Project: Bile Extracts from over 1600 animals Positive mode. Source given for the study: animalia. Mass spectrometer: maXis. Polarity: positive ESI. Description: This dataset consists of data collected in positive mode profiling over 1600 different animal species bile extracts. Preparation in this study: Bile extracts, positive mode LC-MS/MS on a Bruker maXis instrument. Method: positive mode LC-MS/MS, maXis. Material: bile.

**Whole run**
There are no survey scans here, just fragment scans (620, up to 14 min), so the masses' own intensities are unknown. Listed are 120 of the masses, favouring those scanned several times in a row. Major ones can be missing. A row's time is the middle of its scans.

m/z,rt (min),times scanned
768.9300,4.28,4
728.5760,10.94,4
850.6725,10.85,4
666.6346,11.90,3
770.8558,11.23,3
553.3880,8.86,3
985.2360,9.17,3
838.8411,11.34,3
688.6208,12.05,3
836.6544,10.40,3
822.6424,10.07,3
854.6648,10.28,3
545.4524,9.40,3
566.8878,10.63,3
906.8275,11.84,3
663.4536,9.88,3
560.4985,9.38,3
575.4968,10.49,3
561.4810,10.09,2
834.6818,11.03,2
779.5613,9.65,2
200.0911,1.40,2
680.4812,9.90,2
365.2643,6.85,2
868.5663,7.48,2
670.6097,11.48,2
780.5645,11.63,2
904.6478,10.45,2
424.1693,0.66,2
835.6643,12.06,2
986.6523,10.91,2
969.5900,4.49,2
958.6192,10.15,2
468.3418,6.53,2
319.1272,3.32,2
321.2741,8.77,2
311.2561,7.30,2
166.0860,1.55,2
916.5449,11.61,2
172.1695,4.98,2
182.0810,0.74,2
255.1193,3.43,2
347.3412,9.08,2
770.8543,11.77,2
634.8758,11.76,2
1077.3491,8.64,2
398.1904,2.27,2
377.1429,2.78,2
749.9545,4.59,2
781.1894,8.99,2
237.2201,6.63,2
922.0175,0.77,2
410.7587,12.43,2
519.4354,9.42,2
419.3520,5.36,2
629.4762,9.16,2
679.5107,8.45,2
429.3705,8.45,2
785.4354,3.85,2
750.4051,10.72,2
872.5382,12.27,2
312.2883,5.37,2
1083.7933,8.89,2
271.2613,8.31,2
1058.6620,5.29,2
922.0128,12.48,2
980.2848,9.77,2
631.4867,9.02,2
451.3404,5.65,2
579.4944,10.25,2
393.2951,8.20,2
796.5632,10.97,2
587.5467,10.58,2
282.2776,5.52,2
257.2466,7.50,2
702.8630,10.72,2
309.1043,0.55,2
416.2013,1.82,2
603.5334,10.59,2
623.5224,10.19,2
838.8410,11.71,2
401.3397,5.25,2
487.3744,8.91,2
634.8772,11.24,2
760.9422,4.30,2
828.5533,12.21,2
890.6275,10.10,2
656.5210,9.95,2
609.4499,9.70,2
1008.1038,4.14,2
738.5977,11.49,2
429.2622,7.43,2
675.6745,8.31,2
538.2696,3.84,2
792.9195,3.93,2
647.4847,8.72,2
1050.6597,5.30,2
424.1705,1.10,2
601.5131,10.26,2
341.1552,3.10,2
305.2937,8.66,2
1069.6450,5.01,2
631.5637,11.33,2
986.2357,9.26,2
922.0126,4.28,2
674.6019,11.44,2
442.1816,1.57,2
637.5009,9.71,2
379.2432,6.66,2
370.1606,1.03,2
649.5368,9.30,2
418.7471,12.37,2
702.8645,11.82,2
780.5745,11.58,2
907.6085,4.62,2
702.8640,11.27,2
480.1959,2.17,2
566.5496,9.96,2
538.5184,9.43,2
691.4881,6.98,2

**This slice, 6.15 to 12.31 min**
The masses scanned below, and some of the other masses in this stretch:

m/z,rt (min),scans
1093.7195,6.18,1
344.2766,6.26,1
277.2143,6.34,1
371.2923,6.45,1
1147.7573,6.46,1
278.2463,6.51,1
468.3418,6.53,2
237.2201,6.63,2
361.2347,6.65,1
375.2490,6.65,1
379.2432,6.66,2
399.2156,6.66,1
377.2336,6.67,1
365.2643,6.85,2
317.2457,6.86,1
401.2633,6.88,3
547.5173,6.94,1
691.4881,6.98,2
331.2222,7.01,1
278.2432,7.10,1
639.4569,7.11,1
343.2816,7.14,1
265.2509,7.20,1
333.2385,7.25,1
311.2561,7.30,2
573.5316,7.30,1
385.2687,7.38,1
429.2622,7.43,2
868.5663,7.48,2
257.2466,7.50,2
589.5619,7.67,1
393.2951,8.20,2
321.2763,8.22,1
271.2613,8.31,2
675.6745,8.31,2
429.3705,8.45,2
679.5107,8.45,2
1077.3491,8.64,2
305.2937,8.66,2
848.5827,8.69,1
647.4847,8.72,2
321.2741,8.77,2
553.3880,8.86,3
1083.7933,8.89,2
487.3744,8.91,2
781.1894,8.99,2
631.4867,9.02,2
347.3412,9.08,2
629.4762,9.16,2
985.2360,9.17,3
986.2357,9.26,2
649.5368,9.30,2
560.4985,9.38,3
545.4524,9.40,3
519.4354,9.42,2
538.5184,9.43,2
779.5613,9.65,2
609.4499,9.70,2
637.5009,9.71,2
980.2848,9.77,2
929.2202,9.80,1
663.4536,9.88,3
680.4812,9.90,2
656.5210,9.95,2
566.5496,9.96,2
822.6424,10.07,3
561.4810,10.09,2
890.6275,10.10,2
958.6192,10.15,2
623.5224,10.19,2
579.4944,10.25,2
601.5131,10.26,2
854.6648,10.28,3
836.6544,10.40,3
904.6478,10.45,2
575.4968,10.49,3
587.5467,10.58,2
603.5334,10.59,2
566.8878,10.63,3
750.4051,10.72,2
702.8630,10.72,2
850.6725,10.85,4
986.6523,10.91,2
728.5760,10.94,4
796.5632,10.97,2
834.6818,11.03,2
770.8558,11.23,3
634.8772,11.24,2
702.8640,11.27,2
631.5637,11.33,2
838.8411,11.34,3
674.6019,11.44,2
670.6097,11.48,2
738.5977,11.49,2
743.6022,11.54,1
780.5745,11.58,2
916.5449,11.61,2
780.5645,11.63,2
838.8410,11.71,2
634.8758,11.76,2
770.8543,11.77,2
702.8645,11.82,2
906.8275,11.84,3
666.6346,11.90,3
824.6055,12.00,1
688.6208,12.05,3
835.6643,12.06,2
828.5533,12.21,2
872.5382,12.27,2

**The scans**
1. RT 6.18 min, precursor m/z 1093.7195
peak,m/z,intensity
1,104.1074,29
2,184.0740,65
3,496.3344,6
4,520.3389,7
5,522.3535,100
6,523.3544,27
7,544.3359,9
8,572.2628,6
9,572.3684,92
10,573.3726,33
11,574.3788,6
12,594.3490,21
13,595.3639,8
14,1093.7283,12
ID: Ion formula C54H108N2NaO14P2+; adduct and structure open. Another ion of the same compound would help confirm this. Much of the strong signal is not assigned to this ion.

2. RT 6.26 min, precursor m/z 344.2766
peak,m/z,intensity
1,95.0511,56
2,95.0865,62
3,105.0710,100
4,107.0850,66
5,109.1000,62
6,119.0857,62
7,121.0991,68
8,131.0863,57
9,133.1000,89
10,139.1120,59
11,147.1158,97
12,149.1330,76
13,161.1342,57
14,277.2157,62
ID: Best ion formula, uncertain: C19H38NO4+. This scan alone may not settle the call. Confidence 0.74.
Peak assignments:
95.0865 C7H11+
105.0710 C8H9+
107.0850 C8H11+
109.1000 C8H13+
119.0857 C9H11+
131.0863 C10H11+
133.1000 C10H13+
139.1120 C9H15O+
147.1158 C11H15+
149.1330 C11H17+
277.2157 C18H29O2+

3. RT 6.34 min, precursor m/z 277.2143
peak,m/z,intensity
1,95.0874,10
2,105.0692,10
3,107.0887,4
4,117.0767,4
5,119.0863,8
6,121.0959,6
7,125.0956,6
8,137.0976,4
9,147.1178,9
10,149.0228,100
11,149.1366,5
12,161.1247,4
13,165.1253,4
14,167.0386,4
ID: Ion formula C18H29O2+; adduct and structure open. This scan alone may not settle the call. Much of the strong signal is not assigned to this ion.

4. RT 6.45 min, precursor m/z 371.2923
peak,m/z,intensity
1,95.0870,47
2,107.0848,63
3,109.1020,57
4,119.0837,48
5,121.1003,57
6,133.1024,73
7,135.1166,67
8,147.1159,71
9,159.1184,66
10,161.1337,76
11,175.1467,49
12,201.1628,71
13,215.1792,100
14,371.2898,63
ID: [M+H-2H2O]+ of C25H42O4; probably Methyl Deoxycholate, COC(=O)CCC(C)C1CCC2C3CCC4CC(O)CCC4(C)C3CC(O)C12C or a near isomer. Confidence 0.81.
Peak assignments:
107.0848 C8H11+
109.1020 C8H13+
121.1003 C9H13+
133.1024 C10H13+
135.1166 C10H15+
147.1159 C11H15+
161.1337 C12H17+
175.1467 C13H19+
201.1628 C15H21+
215.1792 C16H23+
371.2898 precursor
Chance of each structure:
Methyl Deoxycholate, COC(=O)CCC(C)C1CCC2C3CCC4CC(O)CCC4(C)C3CC(O)C12C as [M+H-2H2O]+: 47%
COC(=O)CCC(C)C1CCC2C3C(O)CC4CC(O)CCC4(C)C3CCC12C as [M+H-2H2O]+: 6%
COC(=O)CCC(C)C1CCC2C3CCC4C=CCCC4(C)C3CC(O)C12C as [M+H-H2O]+: 5%
COC(=O)CCC(C)C1CCC2C3CCC4CC(O)CCC4(C)C3C(O)CC12C as [M+H-2H2O]+: 5%
CC(CCC(=O)O)C1(C)CCC2C3C(O)CC4CC(O)CCC4(C)C3CCC21C as [M+H-2H2O]+: 3%
none of these: 34%

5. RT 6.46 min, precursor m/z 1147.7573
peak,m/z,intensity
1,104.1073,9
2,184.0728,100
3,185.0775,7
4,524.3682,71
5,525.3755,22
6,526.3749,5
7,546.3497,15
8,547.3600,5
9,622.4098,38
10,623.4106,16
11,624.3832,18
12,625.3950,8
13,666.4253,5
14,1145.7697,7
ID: Best ion formula, uncertain: C60H113N2O14P2+. Another ion of the same compound would help confirm this. Much of the strong signal is not assigned to this ion.

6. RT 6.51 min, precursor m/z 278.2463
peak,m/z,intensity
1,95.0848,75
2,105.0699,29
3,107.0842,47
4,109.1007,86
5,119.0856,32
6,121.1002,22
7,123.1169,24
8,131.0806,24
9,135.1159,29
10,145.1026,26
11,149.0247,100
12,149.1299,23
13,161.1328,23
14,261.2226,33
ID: Best ion formula, uncertain: C18H32NO+. Confidence 0.54.
Peak assignments:
95.0848 C7H11+
105.0699 C8H9+
107.0842 C8H11+
109.1007 C8H13+
119.0856 C9H11+
121.1002 C9H13+
123.1169 C9H15+
135.1159 C10H15+
161.1328 C12H17+
261.2226 C18H29O+ (NH3 lost)

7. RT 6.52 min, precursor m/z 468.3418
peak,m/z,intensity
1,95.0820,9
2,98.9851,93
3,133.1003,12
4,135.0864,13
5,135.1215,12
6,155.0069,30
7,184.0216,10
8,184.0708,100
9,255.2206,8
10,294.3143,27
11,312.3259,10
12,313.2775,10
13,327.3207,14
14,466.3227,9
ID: Best ion formula, uncertain: C23H51NO6P+. This scan alone may not settle the call.

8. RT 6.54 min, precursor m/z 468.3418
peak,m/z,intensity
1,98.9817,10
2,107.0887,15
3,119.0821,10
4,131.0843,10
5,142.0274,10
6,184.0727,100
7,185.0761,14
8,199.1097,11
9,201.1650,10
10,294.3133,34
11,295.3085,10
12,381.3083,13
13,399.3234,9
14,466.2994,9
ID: Tentatively the lipid LPE O-18:0 (C23H50NO6P, [M+H]+). This scan alone may not settle the call. Confidence 0.55.
Peak assignments:
131.0843 C10H11+
201.1650 C15H21+
294.3133 C20H40N+

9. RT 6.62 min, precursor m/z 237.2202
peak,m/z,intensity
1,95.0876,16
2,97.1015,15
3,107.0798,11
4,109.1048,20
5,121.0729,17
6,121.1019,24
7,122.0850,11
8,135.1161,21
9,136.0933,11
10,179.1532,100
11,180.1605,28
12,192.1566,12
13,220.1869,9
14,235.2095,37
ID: Best ion formula, uncertain: C16H29O+. Much of the strong signal is not assigned to this ion.

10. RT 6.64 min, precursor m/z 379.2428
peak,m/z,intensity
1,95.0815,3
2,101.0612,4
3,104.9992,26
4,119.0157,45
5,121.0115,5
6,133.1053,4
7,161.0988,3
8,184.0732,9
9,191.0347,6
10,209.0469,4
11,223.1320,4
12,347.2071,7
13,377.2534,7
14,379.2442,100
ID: Not annotated.

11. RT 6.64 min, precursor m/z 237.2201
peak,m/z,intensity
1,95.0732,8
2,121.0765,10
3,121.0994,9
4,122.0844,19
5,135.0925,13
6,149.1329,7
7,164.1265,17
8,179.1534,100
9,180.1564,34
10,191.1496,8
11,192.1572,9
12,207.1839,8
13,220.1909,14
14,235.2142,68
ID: Low-mass fragments fit 149.1329 C11H17+.

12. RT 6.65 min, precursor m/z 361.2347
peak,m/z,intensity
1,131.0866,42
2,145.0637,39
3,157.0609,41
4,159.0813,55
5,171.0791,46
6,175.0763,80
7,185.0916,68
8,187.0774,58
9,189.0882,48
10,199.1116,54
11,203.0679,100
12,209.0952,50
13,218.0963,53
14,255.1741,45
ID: Best ion formula, uncertain: C22H33O4+. Confidence 0.52.
Peak assignments:
131.0866 C10H11+
145.0637 C10H9O+
159.0813 C11H11O+
171.0791 C12H11O+
175.0763 C11H11O2+
199.1116 C14H15O+
203.0679 C12H11O3+
255.1741 C18H23O+

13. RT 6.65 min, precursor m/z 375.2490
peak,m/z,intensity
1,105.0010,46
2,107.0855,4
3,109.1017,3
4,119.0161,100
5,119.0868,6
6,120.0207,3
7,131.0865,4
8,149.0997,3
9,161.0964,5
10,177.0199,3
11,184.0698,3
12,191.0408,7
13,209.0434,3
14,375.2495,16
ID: Best ion formula, uncertain: C23H35O4+. This scan alone may not settle the call. Much of the strong signal is not assigned to this ion.

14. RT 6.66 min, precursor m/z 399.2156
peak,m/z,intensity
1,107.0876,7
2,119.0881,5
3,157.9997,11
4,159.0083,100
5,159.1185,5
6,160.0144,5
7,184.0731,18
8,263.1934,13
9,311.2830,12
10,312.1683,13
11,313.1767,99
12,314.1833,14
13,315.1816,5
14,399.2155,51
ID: Best ion formula, uncertain: C19H36NaO5S+. This scan alone may not settle the call. Confidence 0.69.
Peak assignments:
119.0881 C6H15S+
159.1185 C9H19S+
399.2155 precursor

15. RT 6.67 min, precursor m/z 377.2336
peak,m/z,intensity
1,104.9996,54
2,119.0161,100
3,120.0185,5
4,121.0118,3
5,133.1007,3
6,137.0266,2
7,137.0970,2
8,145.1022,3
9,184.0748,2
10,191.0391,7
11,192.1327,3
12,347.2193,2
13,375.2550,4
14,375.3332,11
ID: C19H37O5S+; most likely C19H36O5S as [M+H]+. No structure assigned. Confidence 0.87.
Peak assignments:
104.9996 C3H5O2S+
119.0161 C4H7O2S+

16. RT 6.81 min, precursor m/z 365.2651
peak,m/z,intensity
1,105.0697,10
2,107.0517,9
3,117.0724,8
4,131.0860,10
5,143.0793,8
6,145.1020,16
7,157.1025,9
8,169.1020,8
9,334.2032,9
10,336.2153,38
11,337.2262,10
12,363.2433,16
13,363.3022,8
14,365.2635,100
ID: Best ion formula, uncertain: C20H38NaO4+. Another ion of the same compound would help confirm this.

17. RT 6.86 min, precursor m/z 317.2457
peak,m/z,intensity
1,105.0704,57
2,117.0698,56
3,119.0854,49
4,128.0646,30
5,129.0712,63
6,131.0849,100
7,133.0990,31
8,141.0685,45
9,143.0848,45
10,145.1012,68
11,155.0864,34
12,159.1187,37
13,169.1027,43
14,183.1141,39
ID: Tentatively the lipid FA 20:4;O methyl ester (C21H34O3, [M+H-H2O]+). Confidence 0.50.
Peak assignments:
105.0704 C8H9+
117.0698 C9H9+
119.0854 C9H11+
129.0712 C10H9+
131.0849 C10H11+
141.0685 C11H9+
143.0848 C11H11+
145.1012 C11H13+
155.0864 C12H11+

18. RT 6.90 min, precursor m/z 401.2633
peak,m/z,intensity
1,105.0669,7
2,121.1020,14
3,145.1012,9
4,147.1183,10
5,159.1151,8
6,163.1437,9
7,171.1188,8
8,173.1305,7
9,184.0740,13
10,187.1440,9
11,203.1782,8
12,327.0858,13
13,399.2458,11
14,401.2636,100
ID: Low-mass fragments fit 145.1012 C11H13+, 121.1020 C9H13+.

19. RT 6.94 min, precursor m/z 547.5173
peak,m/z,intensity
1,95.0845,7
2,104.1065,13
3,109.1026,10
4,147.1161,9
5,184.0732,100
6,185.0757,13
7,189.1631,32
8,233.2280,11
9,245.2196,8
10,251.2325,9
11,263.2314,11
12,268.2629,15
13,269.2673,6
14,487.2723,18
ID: Low-mass fragments fit 104.1065 C5H14NO+.

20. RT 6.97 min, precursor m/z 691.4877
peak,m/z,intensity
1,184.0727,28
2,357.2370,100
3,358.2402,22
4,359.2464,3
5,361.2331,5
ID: Best ion formula, uncertain: C42H68NaO6+. Confidence 0.59.
Peak assignments:
357.2370 C21H34NaO3+
361.2331 C20H34NaO4+

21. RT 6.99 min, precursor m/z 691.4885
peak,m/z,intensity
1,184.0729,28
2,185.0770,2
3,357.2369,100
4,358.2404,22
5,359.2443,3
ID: Best ion formula, uncertain: C42H68NaO6+. Confidence 0.59.
Peak assignments:
357.2369 C21H34NaO3+

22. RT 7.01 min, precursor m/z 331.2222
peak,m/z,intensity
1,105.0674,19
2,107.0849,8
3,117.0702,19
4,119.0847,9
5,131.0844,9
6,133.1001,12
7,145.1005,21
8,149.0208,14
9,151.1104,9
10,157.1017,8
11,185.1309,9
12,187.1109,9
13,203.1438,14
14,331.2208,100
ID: Tentatively the lipid FA 18:3;O methyl ester (C19H32O3, [M+Na]+). Another ion of the same compound would help confirm this. Confidence 0.65.
Peak assignments:
107.0849 C8H11+
117.0702 C9H9+
119.0847 C9H11+
145.1005 C11H13+
149.0208 C6H6NaO3+
157.1017 C12H13+
203.1438 C14H19O+
331.2208 precursor

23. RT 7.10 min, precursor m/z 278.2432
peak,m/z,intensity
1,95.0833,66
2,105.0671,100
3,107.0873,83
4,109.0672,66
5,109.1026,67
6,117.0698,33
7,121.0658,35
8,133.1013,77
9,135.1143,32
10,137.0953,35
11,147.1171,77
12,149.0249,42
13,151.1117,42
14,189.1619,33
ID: Best ion formula, uncertain: C16H33NNaO+. Another ion of the same compound would help confirm this.

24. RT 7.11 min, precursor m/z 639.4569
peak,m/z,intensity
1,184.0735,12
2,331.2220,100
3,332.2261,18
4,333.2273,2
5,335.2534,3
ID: Best ion formula, uncertain: C38H64NaO6+. Confidence 0.84.
Peak assignments:
331.2220 C19H32NaO3+

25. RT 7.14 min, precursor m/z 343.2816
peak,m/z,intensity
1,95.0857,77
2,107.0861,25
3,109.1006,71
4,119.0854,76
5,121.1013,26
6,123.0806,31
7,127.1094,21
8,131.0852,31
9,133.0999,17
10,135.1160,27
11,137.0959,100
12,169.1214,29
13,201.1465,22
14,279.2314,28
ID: C20H39O4+; most likely C20H38O4 as [M+H]+. No structure assigned. This scan alone may not settle the call. Confidence 0.74.
Peak assignments:
95.0857 C7H11+
107.0861 C8H11+
109.1006 C8H13+
119.0854 C9H11+
121.1013 C9H13+
123.0806 C8H11O+
131.0852 C10H11+
133.0999 C10H13+
135.1160 C10H15+
137.0959 C9H13O+
169.1214 C10H17O2+
201.1465 C11H21O3+
279.2314 C18H31O2+
Chance of each structure for C20H38O4 [M+H]+:
ethyl 8-[3-(8-hydroxyoctyl)oxiran-2-yl]octanoate, CCOC(=O)CCCCCCCC1OC1CCCCCCCCO: 14%
none of these: 86%

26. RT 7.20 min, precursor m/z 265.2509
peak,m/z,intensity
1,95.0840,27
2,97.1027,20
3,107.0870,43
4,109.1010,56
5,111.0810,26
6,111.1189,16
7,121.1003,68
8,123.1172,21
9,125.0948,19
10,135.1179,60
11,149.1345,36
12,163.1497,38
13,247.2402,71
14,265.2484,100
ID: Mass differences fit H2O to 247.2402. Tentative formulas, best first: C18H33O+, score 0.91. Under C18H33O+: assigned ions: 247.2402 C18H31+, 135.1179 C10H15+, 125.0948 C8H13O+, 123.1172 C9H15+, 121.1003 C9H13+, 111.0810 C7H11O+, 109.1010 C8H13+, 95.0840 C7H11+.

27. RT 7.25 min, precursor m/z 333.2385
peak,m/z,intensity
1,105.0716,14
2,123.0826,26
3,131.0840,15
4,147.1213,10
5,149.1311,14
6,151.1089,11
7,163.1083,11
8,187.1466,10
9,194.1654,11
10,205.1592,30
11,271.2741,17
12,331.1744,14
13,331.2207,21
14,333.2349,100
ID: No annotation.

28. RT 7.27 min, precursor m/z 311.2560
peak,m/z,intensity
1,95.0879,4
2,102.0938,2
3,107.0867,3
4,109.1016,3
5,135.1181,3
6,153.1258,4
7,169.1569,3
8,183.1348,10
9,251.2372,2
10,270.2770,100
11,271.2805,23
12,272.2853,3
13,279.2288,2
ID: Ion formula C19H35O3+; adduct and structure open. This scan alone may not settle the call. Much of the strong signal is not assigned to this ion.

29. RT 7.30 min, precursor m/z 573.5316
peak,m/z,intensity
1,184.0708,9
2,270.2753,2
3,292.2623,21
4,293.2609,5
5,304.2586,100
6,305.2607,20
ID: C35H70N2NaO2+; most likely C35H70N2O2 as [M+Na]+. No structure assigned. Another ion of the same compound would help confirm this. Confidence 0.78.
Peak assignments:
293.2609 C18H33N2O+
304.2586 C18H35NNaO+

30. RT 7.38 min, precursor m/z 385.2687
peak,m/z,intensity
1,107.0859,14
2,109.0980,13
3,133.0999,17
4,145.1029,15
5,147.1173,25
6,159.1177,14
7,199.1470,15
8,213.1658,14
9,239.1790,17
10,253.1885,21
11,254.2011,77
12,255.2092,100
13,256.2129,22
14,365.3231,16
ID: Best ion formula, uncertain: C23H38NaO3+. Another ion of the same compound would help confirm this. Confidence 0.70.
Peak assignments:
107.0859 C8H11+
147.1173 C11H15+
159.1177 C12H15+

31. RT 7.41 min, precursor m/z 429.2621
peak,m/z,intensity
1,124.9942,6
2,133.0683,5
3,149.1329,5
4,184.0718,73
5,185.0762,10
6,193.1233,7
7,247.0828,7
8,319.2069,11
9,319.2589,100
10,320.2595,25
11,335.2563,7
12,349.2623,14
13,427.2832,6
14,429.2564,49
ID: Low-mass fragments fit 149.1329 C11H17+.

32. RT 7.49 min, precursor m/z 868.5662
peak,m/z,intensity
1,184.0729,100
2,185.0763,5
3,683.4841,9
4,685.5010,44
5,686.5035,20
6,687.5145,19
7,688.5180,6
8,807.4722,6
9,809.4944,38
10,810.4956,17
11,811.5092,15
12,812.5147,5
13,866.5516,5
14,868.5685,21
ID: Best ion formula, uncertain: C45H84NNaO11P+. This scan alone may not settle the call. Confidence 0.75.
Peak assignments:
809.4944 C42H75NaO11P+ (C3H9N lost)
811.5092 C42H77NaO11P+ (C3H7N lost)
868.5685 precursor

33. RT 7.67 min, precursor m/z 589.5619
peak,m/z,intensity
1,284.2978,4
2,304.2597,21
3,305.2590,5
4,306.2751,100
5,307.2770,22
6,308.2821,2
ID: Best ion formula, uncertain: C36H74N2NaO2+. Another ion of the same compound would help confirm this. Confidence 0.65.
Peak assignments:
304.2597 C18H35NNaO+
306.2751 C18H37NNaO+

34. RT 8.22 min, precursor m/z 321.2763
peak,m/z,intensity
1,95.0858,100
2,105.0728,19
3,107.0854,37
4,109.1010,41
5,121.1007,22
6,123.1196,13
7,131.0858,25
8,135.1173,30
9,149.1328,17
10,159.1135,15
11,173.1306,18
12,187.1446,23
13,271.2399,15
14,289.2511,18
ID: Best ion formula, uncertain: C21H37O2+. Confidence 0.84.
Peak assignments:
95.0858 C7H11+
107.0854 C8H11+
109.1010 C8H13+
121.1007 C9H13+
131.0858 C10H11+
135.1173 C10H15+
149.1328 C11H17+
173.1306 C13H17+
271.2399 C20H31+
289.2511 C20H33O+ (CH4O lost)
Chance of each structure for C21H36O2 [M+H]+:
pregnanediol, CC(O)C1CCC2C3CCC4CC(O)CCC4(C)C3CCC12C: 23%
none of these: 77%

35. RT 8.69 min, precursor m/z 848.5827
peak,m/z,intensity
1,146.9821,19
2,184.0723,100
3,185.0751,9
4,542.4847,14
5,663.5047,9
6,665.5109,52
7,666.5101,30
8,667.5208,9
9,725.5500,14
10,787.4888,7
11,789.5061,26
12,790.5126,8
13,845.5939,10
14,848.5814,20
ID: Best ion formula, uncertain: C46H84NNaO9P+. Another ion of the same compound would help confirm this. Confidence 0.59.
Peak assignments:
146.9821 C2H5NaO4P+
789.5061 C43H75NaO9P+ (C3H9N lost)
848.5814 precursor

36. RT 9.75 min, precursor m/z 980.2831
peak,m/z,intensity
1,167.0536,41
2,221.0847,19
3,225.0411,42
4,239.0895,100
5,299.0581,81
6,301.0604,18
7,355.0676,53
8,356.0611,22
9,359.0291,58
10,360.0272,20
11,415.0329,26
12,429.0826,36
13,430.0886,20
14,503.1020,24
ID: Reads as siloxane background ion. Confidence 0.95.

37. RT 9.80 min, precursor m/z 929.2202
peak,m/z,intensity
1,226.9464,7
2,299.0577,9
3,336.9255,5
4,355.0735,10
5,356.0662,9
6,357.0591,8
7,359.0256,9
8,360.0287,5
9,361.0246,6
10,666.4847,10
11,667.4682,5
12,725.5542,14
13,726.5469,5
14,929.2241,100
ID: Reads as siloxane background ion. This scan alone may not settle the call. Confidence 0.93.

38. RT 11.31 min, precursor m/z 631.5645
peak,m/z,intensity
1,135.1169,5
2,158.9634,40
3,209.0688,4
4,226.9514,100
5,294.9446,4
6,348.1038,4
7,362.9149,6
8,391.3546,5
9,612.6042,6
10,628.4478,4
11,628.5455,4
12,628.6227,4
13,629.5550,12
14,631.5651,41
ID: Reads as inorganic or metal-containing ion. Confidence 0.80.

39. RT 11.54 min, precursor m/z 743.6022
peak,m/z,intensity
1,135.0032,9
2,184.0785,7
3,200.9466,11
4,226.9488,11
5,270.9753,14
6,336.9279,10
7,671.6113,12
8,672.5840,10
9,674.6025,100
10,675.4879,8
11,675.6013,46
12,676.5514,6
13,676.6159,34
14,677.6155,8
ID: Tentative formulas, best first: C42H84N2O6P+, score 0.10.

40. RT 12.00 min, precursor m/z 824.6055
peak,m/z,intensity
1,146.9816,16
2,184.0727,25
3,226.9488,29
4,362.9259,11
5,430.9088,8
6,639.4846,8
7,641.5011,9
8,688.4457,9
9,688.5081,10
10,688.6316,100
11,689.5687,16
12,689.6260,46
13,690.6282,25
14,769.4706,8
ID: Best ion formula, uncertain: C47H87NO8P+. This scan alone may not settle the call.

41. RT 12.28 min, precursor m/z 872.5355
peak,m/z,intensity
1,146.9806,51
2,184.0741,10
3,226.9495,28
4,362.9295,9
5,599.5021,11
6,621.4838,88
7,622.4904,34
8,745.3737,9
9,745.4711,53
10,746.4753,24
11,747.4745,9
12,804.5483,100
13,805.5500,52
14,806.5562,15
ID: Best ion formula, uncertain: C47H80NNaO10P+. Another ion of the same compound would help confirm this. Confidence 0.62.
Peak assignments:
146.9806 C2H5NaO4P+

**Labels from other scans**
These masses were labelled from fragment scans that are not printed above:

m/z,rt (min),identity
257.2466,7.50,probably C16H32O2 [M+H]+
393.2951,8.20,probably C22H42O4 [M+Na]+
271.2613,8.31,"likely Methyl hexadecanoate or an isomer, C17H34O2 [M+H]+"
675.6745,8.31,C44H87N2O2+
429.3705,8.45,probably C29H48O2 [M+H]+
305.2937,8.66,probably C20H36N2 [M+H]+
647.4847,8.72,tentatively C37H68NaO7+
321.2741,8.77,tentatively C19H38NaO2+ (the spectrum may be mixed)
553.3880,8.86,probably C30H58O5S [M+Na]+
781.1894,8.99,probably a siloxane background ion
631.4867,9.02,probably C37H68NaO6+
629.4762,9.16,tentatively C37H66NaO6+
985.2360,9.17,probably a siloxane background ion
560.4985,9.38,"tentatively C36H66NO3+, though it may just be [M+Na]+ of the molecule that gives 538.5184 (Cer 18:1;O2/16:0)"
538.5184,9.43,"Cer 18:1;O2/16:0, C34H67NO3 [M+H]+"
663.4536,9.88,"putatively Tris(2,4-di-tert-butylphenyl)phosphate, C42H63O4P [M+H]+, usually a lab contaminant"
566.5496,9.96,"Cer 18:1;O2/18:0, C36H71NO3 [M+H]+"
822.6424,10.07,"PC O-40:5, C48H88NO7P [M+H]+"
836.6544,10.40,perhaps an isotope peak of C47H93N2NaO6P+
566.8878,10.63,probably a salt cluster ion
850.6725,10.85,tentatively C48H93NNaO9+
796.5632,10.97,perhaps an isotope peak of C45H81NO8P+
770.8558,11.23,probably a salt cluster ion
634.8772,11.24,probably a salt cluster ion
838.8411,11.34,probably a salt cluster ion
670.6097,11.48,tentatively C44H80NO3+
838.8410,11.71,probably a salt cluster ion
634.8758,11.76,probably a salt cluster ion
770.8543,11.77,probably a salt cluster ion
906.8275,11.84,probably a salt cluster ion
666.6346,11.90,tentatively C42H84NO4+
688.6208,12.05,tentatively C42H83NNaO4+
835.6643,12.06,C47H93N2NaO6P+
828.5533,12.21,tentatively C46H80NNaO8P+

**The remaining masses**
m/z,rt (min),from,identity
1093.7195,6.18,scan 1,probably C54H108N2NaO14P2+ (the spectrum may be mixed)
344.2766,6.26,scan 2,tentatively C19H38NO4+
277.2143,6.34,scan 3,probably C18H29O2+ (the spectrum may be mixed)
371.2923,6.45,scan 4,"likely Methyl Deoxycholate or an isomer, C25H42O4 [M+H-2H2O]+"
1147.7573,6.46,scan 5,tentatively C60H113N2O14P2+ (the spectrum may be mixed)
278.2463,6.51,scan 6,tentatively C18H32NO+
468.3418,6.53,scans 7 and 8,"tentatively LPE O-18:0, C23H50NO6P [M+H]+"
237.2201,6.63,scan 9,tentatively C16H29O+ (the spectrum may be mixed)
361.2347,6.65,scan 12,tentatively C22H33O4+
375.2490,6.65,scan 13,tentatively C23H35O4+ (the spectrum may be mixed)
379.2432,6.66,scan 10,unknown
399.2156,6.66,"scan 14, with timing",probably [M+Na]+ of the molecule that gives 377.2336 (C19H36O5S)
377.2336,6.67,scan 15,probably C19H36O5S [M+H]+
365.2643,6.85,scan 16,tentatively C20H38NaO4+
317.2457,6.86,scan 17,"tentatively FA 20:4;O methyl ester, C21H34O3 [M+H-H2O]+"
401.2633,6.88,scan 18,unknown
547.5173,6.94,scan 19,unknown
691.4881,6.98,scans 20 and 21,tentatively C42H68NaO6+
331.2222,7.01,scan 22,"tentatively FA 18:3;O methyl ester, C19H32O3 [M+Na]+"
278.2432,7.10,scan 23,tentatively C16H33NNaO+
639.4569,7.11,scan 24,tentatively C38H64NaO6+
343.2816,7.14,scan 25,probably C20H38O4 [M+H]+
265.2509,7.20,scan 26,unknown
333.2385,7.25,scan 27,unknown
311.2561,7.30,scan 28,probably C19H35O3+ (the spectrum may be mixed)
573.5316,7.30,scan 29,probably C35H70N2O2 [M+Na]+
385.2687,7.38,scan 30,tentatively C23H38NaO3+
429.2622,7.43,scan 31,unknown
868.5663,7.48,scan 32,tentatively C45H84NNaO11P+
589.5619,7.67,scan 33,tentatively C36H74N2NaO2+
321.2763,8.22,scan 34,tentatively C21H37O2+
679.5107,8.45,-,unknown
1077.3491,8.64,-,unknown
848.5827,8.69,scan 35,tentatively C46H84NNaO9P+
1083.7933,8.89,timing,probably [2M+Na]+ of the molecule that gives 553.3880 (C30H58O5S)
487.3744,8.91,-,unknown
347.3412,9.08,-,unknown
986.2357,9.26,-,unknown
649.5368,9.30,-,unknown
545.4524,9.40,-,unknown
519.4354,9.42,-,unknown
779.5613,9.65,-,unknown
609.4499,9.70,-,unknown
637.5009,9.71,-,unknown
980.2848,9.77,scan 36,probably a siloxane background ion
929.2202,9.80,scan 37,probably a siloxane background ion
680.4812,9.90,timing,"probably [M+NH4]+ of the molecule that gives 663.4536 (putatively Tris(2,4-di-tert-butylphenyl)phosphate), usually a lab contaminant"
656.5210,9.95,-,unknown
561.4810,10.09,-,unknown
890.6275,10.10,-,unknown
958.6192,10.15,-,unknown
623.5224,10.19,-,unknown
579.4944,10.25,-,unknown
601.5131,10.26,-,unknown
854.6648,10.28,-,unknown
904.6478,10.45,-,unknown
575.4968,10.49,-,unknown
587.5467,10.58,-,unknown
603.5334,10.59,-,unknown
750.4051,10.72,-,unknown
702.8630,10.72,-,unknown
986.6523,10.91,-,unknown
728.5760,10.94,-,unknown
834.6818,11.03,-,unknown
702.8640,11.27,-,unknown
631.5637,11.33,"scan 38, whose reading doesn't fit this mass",unknown
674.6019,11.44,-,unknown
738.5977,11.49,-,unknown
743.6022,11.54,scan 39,unknown
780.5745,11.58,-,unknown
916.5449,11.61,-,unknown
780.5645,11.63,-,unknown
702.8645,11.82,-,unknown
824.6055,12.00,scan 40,tentatively C47H87NO8P+
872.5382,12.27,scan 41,tentatively C47H80NNaO10P+

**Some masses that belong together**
- At 6.67 min, 2 masses probably come from one molecule, C19H36O5S: 377.2336 [M+H]+ and 399.2156 [M+Na]+.
- At 8.86 min, 2 masses probably come from one molecule, C30H58O5S: 553.3880 [M+Na]+ and 1083.7933 [2M+Na]+.
- At 9.88 min, 2 masses probably come from one molecule, putatively Tris(2,4-di-tert-butylphenyl)phosphate (C42H63O4P), usually a lab contaminant: 663.4536 [M+H]+ and 680.4812 [M+NH4]+.